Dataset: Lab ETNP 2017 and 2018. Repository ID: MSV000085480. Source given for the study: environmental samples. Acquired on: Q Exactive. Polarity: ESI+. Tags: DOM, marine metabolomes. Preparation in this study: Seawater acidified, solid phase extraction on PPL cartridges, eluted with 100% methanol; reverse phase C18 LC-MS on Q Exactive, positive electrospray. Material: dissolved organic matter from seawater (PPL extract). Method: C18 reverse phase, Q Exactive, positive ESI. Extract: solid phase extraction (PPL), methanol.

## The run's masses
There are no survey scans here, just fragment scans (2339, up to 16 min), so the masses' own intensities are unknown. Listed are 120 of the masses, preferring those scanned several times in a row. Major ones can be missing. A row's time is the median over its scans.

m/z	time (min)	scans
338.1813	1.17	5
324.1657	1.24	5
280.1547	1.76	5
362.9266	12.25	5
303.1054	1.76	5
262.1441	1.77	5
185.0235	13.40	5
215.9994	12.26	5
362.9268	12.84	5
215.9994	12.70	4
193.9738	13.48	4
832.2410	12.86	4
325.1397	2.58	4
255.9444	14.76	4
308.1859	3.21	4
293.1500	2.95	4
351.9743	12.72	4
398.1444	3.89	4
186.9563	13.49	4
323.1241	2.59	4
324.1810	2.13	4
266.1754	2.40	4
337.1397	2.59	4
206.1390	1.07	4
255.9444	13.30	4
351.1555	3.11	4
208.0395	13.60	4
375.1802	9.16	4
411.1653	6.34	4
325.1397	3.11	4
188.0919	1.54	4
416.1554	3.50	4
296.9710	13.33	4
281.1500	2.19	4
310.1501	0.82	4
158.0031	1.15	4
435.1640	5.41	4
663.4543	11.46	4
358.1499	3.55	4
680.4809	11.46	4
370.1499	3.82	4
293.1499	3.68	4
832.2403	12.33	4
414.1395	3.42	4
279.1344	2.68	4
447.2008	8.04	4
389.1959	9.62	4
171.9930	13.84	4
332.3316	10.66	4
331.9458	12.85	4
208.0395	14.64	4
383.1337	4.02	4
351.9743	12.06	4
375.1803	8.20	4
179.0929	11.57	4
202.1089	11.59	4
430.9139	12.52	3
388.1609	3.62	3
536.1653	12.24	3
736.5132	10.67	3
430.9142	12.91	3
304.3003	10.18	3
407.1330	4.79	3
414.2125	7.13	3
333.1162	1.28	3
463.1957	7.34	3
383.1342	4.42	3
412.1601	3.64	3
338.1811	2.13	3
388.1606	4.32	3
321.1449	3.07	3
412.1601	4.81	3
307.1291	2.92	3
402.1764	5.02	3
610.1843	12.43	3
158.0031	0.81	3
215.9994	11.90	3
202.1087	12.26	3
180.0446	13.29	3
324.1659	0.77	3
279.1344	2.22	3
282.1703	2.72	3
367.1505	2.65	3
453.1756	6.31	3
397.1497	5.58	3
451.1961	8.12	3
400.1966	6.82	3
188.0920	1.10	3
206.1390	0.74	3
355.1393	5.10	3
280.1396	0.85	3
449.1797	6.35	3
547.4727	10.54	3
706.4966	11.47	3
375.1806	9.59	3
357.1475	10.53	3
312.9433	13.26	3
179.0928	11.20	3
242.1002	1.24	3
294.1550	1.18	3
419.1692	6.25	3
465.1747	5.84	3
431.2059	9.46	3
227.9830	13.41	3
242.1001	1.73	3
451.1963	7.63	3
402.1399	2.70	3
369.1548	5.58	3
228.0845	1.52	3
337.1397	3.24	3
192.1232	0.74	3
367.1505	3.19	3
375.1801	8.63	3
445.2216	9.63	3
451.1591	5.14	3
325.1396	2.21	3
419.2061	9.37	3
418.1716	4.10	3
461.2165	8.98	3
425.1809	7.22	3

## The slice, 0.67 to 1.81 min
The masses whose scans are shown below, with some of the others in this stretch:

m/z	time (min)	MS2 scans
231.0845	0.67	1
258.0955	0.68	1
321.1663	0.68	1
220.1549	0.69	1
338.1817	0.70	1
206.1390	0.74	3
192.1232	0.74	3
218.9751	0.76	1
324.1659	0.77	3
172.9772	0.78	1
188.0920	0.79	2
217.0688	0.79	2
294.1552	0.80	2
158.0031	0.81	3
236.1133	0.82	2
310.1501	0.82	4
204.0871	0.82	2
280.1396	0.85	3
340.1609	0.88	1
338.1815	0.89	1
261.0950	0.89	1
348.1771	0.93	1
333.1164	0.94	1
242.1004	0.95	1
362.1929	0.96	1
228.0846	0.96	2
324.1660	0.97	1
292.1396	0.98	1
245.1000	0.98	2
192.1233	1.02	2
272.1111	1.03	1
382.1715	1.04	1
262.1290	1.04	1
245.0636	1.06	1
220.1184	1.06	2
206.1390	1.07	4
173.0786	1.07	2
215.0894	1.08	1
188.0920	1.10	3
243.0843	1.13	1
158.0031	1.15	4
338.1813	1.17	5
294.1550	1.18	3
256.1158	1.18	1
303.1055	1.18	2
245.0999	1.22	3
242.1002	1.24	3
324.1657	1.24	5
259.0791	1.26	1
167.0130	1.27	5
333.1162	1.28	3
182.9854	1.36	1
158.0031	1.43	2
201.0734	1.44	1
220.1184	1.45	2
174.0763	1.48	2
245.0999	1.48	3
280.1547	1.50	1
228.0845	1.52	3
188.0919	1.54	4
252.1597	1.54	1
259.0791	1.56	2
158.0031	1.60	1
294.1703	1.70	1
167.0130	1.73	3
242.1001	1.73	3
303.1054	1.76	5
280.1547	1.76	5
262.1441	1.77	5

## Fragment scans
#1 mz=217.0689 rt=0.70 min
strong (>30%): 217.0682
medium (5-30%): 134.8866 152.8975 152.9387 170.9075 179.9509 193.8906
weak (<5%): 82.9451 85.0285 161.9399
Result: Ion formula probably C7H14NaO6+. This scan alone may not settle the call.

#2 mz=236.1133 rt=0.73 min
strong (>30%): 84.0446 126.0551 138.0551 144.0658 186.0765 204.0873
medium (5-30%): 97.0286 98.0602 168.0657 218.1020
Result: [M+H]+ of C9H17NO6; probably Methyl 2-acetamido-2-deoxy-glucopyranoside, COC1OC(CO)C(O)C(O)C1NC(C)=O or a near isomer. (p = 0.76). Class: Organooxygen compounds.
Assigned peaks:
  m/z 218.1020 C9H16NO5+ (H2O lost)
  m/z 204.0873 C8H14NO5+ (CH4O lost)
  m/z 186.0765 C8H12NO4+
  m/z 168.0657 C8H10NO3+
  m/z 144.0658 C6H10NO3+ (C3H8O3 lost)
  m/z 138.0551 C7H8NO2+
  m/z 126.0551 C6H8NO2+
  m/z 98.0602 C5H8NO+
  m/z 97.0286 C5H5O2+
  m/z 84.0446 C4H6NO+

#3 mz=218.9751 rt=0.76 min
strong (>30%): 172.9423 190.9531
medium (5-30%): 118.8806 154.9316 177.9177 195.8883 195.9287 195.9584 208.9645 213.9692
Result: Likely inorganic or metal-containing ion. (p = 0.80)

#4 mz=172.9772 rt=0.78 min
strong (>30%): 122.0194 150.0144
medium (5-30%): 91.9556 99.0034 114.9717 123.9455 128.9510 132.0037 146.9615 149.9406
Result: Likely inorganic or metal-containing ion. (p = 0.80)

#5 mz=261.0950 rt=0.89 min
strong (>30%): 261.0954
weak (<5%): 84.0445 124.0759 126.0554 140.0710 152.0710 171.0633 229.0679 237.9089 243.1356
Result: Ion formula probably C9H18NaO7+. This scan alone may not settle the call.

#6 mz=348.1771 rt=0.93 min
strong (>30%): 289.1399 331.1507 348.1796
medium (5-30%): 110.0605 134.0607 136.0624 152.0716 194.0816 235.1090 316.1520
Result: Precursor loses NH3 to 331.1507, CH4O to 316.1520. Candidate ion formulas, none certain: C14H26N3O7+ 0.87. If right, neutral C14H25N3O7, [M+H]+. Assuming C14H26N3O7+: assigned ions: 331.1507 C14H23N2O7+, 316.1520 C13H22N3O6+, 289.1399 C12H21N2O6+, 235.1090 C12H15N2O3+, 152.0716 C8H10NO2+, 134.0607 C8H8NO+, 110.0605 C6H8NO+. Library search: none.

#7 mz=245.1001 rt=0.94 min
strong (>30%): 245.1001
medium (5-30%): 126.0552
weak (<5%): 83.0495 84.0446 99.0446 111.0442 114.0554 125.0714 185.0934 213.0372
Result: Ion formula probably C9H18NaO6+. This scan alone may not settle the call.

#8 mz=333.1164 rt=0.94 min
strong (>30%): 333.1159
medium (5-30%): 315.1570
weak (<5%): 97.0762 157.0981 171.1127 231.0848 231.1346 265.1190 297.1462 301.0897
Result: Ion formula probably C12H22NaO9+. This scan alone may not settle the call.

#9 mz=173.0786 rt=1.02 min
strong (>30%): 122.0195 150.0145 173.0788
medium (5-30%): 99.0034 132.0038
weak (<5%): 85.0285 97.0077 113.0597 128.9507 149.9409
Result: Ion formula probably C6H14NaO4+. This scan alone may not settle the call.

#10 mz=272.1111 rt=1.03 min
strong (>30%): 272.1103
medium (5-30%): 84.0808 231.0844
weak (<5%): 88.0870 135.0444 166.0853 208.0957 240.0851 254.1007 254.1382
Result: Ion formula probably C10H19NNaO6+. (p = 0.55).
Assigned peaks:
  m/z 272.1103 C10H19NNaO6+ precursor
  m/z 254.1007 C10H17NNaO5+ (H2O lost)
  m/z 240.0851 C9H15NNaO5+ (CH4O lost)
  m/z 231.0844 C8H16NaO6+ (C2H3N lost)
  m/z 208.0957 C9H15NNaO3+ (CH2O2 + H2O lost)
  m/z 135.0444 C8H7O2+
  m/z 84.0808 C5H10N+
Candidates for C10H19NO6 [M+Na]+, with the chance of each:
  Conagenin, CC(O)C(C)C(O)C(=O)NC(C)(CO)C(=O)O 0.14
  other 0.86

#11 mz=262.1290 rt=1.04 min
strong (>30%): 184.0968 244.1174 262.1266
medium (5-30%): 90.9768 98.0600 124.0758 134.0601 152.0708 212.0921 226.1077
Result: Precursor loses H2O to 244.1174, 2 H2O to 226.1077. Candidate ion formulas, none certain: C11H20NO6+ 0.96. If right, neutral C11H19NO6, [M+H]+. Assuming C11H20NO6+: peaks explained: 244.1174 C11H18NO5+, 226.1077 C11H16NO4+, 212.0921 C10H14NO4+, 184.0968 C9H14NO3+, 152.0708 C8H10NO2+, 134.0601 C8H8NO+, 124.0758 C7H10NO+, 98.0600 C5H8NO+. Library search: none. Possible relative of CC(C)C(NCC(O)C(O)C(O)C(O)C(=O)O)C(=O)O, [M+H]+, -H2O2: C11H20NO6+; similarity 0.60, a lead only.

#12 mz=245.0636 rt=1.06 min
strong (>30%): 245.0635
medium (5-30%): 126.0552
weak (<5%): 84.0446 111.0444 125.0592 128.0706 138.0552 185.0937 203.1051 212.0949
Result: By mass alone: 138.0552 C7H8NO2+, 126.0552 C6H8NO2+, 84.0446 C4H6NO+. Formula: undetermined. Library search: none.

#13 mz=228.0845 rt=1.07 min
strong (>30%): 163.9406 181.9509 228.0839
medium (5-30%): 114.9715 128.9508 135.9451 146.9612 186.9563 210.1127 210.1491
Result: Ion formula probably C8H15NNaO5+. Another ion of the same compound would help confirm this.

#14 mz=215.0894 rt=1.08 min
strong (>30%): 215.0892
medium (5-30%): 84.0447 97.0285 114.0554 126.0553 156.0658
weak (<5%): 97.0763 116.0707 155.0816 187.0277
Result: Ion formula probably C8H16NaO5+. This scan alone may not settle the call.

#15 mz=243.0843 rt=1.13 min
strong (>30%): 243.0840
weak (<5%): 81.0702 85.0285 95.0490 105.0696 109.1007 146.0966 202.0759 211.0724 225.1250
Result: Ion formula probably C9H16NaO6+. Another ion of the same compound would help confirm this.

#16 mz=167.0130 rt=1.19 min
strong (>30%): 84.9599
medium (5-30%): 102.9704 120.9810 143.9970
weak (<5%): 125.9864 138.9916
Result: Likely inorganic or metal-containing ion. (p = 0.80)

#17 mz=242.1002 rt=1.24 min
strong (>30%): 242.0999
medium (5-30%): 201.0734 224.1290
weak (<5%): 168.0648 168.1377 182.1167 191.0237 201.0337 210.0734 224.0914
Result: Ion formula probably C9H17NNaO5+. This scan alone may not settle the call. (p = 0.75).
Assigned peaks:
  m/z 242.0999 C9H17NNaO5+ precursor
  m/z 210.0734 C8H13NNaO4+ (CH4O lost)
  m/z 201.0734 C7H14NaO5+ (C2H3N lost)

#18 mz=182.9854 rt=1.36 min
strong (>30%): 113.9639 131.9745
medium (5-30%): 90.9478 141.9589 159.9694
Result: Likely inorganic or metal-containing ion. (p = 0.80)

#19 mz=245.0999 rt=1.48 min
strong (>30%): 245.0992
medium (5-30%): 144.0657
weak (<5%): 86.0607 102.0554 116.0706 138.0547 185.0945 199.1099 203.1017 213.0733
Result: Ion formula probably C9H18NaO6+. This scan alone may not settle the call.

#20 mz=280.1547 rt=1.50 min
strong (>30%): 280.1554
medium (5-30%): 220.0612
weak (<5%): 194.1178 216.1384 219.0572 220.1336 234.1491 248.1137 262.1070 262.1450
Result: Ion formula probably C15H22NO4+.

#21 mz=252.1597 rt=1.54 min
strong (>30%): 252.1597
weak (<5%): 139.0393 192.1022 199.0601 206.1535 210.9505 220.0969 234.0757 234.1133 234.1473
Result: Ion formula probably C14H22NO3+.

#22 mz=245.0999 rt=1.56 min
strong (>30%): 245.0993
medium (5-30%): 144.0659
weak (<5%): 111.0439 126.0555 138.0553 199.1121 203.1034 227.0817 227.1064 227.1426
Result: Ion formula probably C9H18NaO6+. This scan alone may not settle the call.

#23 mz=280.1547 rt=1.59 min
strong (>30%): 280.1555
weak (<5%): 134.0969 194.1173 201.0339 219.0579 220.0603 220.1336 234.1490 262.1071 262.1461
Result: Composition C15H22NO4+; not identified further.

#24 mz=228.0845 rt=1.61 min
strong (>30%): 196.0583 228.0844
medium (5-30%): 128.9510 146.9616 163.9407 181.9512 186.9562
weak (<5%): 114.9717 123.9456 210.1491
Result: Ion formula probably C8H15NNaO5+. (p = 0.59).
Assigned peaks:
  m/z 228.0844 C8H15NNaO5+ precursor
  m/z 196.0583 C7H11NNaO4+ (CH4O lost)

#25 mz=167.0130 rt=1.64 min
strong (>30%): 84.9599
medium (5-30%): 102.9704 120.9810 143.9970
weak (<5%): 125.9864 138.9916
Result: Likely inorganic or metal-containing ion. (p = 0.80)

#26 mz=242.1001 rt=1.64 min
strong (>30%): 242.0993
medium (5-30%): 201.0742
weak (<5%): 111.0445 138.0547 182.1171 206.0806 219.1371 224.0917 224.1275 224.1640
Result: Ion formula probably C9H17NNaO5+. This scan alone may not settle the call.

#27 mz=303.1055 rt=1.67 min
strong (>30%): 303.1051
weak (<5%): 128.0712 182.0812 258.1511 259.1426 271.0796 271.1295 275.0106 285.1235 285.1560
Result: Ion formula probably C11H20NaO8+. This scan alone may not settle the call.

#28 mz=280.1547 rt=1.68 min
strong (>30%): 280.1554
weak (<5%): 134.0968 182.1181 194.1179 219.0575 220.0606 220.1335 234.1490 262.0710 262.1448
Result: Ion formula probably C15H22NO4+. (p = 0.58).
Assigned peaks:
  m/z 280.1554 C15H22NO4+ precursor
  m/z 262.1448 C15H20NO3+ (H2O lost)
  m/z 234.1490 C14H20NO2+ (CH2O2 lost)
  m/z 220.1335 C13H18NO2+ (C2H4O2 lost)
  m/z 194.1179 C11H16NO2+ (C4H6O2 lost)
  m/z 182.1181 C10H16NO2+ (C5H6O2 lost)
  m/z 134.0968 C9H12N+

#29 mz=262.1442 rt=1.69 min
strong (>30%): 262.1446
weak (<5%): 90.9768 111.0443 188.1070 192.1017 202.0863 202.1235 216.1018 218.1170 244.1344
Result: Composition C15H20NO3+; not identified further. (p = 0.98).
Assigned peaks:
  m/z 262.1446 C15H20NO3+ precursor
  m/z 244.1344 C15H18NO2+ (H2O lost)
  m/z 218.1170 C13H16NO2+ (C2H4O lost)
  m/z 216.1018 C13H14NO2+ (C2H6O lost)
  m/z 202.1235 C13H16NO+ (C2H4O2 lost)
  m/z 202.0863 C12H12NO2+ (C3H8O lost)
  m/z 192.1017 C11H14NO2+ (C4H6O lost)
  m/z 188.1070 C12H14NO+ (C3H6O2 lost)
  m/z 111.0443 C6H7O2+
Candidates for C15H19NO3 [M+H]+, with the chance of each:
  O=C1C=C2C(CCN3C(=O)CC4CCCCC243)CO1 0.28
  CC1=C2CC34OC3(C)CC3NC34C(C)CC2OC1=O 0.07
  O=C1C=C2CCN3C(=O)CC4CCCCC43C2CO1 0.04
  Lepidamine, CC1CC(=O)C(N)=C2C(=O)C(=O)C3C(C3(C)C)C21C 0.04
  other 0.57

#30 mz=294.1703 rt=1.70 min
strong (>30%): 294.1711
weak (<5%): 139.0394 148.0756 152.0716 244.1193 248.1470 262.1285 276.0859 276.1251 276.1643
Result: Ion formula probably C16H24NO4+.

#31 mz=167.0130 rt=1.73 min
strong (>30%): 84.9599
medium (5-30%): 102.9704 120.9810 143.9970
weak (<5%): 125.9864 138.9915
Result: Likely inorganic or metal-containing ion. (p = 0.80)

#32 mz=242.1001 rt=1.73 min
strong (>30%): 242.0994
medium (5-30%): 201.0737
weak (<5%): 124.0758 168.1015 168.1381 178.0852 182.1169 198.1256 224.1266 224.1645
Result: Ion formula probably C9H17NNaO5+. This scan alone may not settle the call.

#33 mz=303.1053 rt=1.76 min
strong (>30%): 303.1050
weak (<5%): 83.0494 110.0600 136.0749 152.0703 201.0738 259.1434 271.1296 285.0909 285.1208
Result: Composition C11H20NaO8+; not identified further. This scan alone may not settle the call.

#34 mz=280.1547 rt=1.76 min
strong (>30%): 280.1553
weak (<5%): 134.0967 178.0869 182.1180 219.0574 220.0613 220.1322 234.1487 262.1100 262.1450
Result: Ion formula probably C15H22NO4+. (p = 0.58).
Assigned peaks:
  m/z 280.1553 C15H22NO4+ precursor
  m/z 262.1450 C15H20NO3+ (H2O lost)
  m/z 234.1487 C14H20NO2+ (CH2O2 lost)
  m/z 182.1180 C10H16NO2+ (C5H6O2 lost)
  m/z 178.0869 C10H12NO2+
  m/z 134.0967 C9H12N+

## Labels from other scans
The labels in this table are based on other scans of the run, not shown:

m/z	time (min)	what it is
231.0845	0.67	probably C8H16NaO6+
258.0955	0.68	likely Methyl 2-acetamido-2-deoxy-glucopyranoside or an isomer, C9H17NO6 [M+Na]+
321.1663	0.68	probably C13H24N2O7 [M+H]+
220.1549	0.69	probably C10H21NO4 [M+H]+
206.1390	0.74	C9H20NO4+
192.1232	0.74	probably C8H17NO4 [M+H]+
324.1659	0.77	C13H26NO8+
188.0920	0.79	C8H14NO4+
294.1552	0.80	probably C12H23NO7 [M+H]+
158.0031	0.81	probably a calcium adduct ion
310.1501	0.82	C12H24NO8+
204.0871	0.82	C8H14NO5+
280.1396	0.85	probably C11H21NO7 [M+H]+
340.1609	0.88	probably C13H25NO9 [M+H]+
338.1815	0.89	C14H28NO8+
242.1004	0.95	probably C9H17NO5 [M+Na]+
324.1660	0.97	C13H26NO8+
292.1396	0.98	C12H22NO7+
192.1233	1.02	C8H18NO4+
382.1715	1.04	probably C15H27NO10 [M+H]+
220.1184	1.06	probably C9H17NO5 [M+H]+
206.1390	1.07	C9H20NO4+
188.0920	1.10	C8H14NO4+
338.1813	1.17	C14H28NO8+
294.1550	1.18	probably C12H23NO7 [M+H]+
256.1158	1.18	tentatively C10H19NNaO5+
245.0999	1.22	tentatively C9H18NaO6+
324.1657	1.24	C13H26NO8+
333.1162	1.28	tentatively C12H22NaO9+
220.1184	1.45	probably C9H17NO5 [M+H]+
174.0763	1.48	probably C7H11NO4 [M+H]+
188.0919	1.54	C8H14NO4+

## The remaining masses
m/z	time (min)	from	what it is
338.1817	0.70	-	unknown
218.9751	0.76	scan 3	probably an inorganic or metal-containing ion
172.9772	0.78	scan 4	probably an inorganic or metal-containing ion
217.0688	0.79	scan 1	tentatively C7H14NaO6+
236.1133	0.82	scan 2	likely Methyl 2-acetamido-2-deoxy-glucopyranoside or an isomer, C9H17NO6 [M+H]+
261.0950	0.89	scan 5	tentatively C9H18NaO7+
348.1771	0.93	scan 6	unknown
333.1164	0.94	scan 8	tentatively C12H22NaO9+
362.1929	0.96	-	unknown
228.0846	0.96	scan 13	tentatively C8H15NNaO5+
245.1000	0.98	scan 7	tentatively C9H18NaO6+
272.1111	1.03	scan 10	tentatively C10H19NNaO6+
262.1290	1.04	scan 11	unknown
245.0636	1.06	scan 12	unknown
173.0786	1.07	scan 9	tentatively C6H14NaO4+
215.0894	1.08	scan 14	tentatively C8H16NaO5+
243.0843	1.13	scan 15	tentatively C9H16NaO6+
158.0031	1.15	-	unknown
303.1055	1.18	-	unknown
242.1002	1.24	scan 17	tentatively C9H17NNaO5+
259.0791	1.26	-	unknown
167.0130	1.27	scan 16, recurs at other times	probably an inorganic or metal-containing ion (perhaps background, or a peak's tail)
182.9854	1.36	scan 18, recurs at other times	probably an inorganic or metal-containing ion (perhaps background, or a peak's tail)
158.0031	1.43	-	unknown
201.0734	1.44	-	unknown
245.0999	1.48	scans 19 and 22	tentatively C9H18NaO6+
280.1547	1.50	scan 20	tentatively C15H22NO4+
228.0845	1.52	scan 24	tentatively C8H15NNaO5+
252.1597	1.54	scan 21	tentatively C14H22NO3+
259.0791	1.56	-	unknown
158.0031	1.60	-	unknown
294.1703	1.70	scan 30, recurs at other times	tentatively C16H24NO4+ (perhaps background, or a peak's tail)
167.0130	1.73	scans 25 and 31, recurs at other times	probably an inorganic or metal-containing ion (perhaps background, or a peak's tail)
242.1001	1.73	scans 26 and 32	tentatively C9H17NNaO5+
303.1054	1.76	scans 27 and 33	tentatively C11H20NaO8+
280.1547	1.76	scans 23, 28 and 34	probably C15H22NO4+
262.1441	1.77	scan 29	C15H20NO3+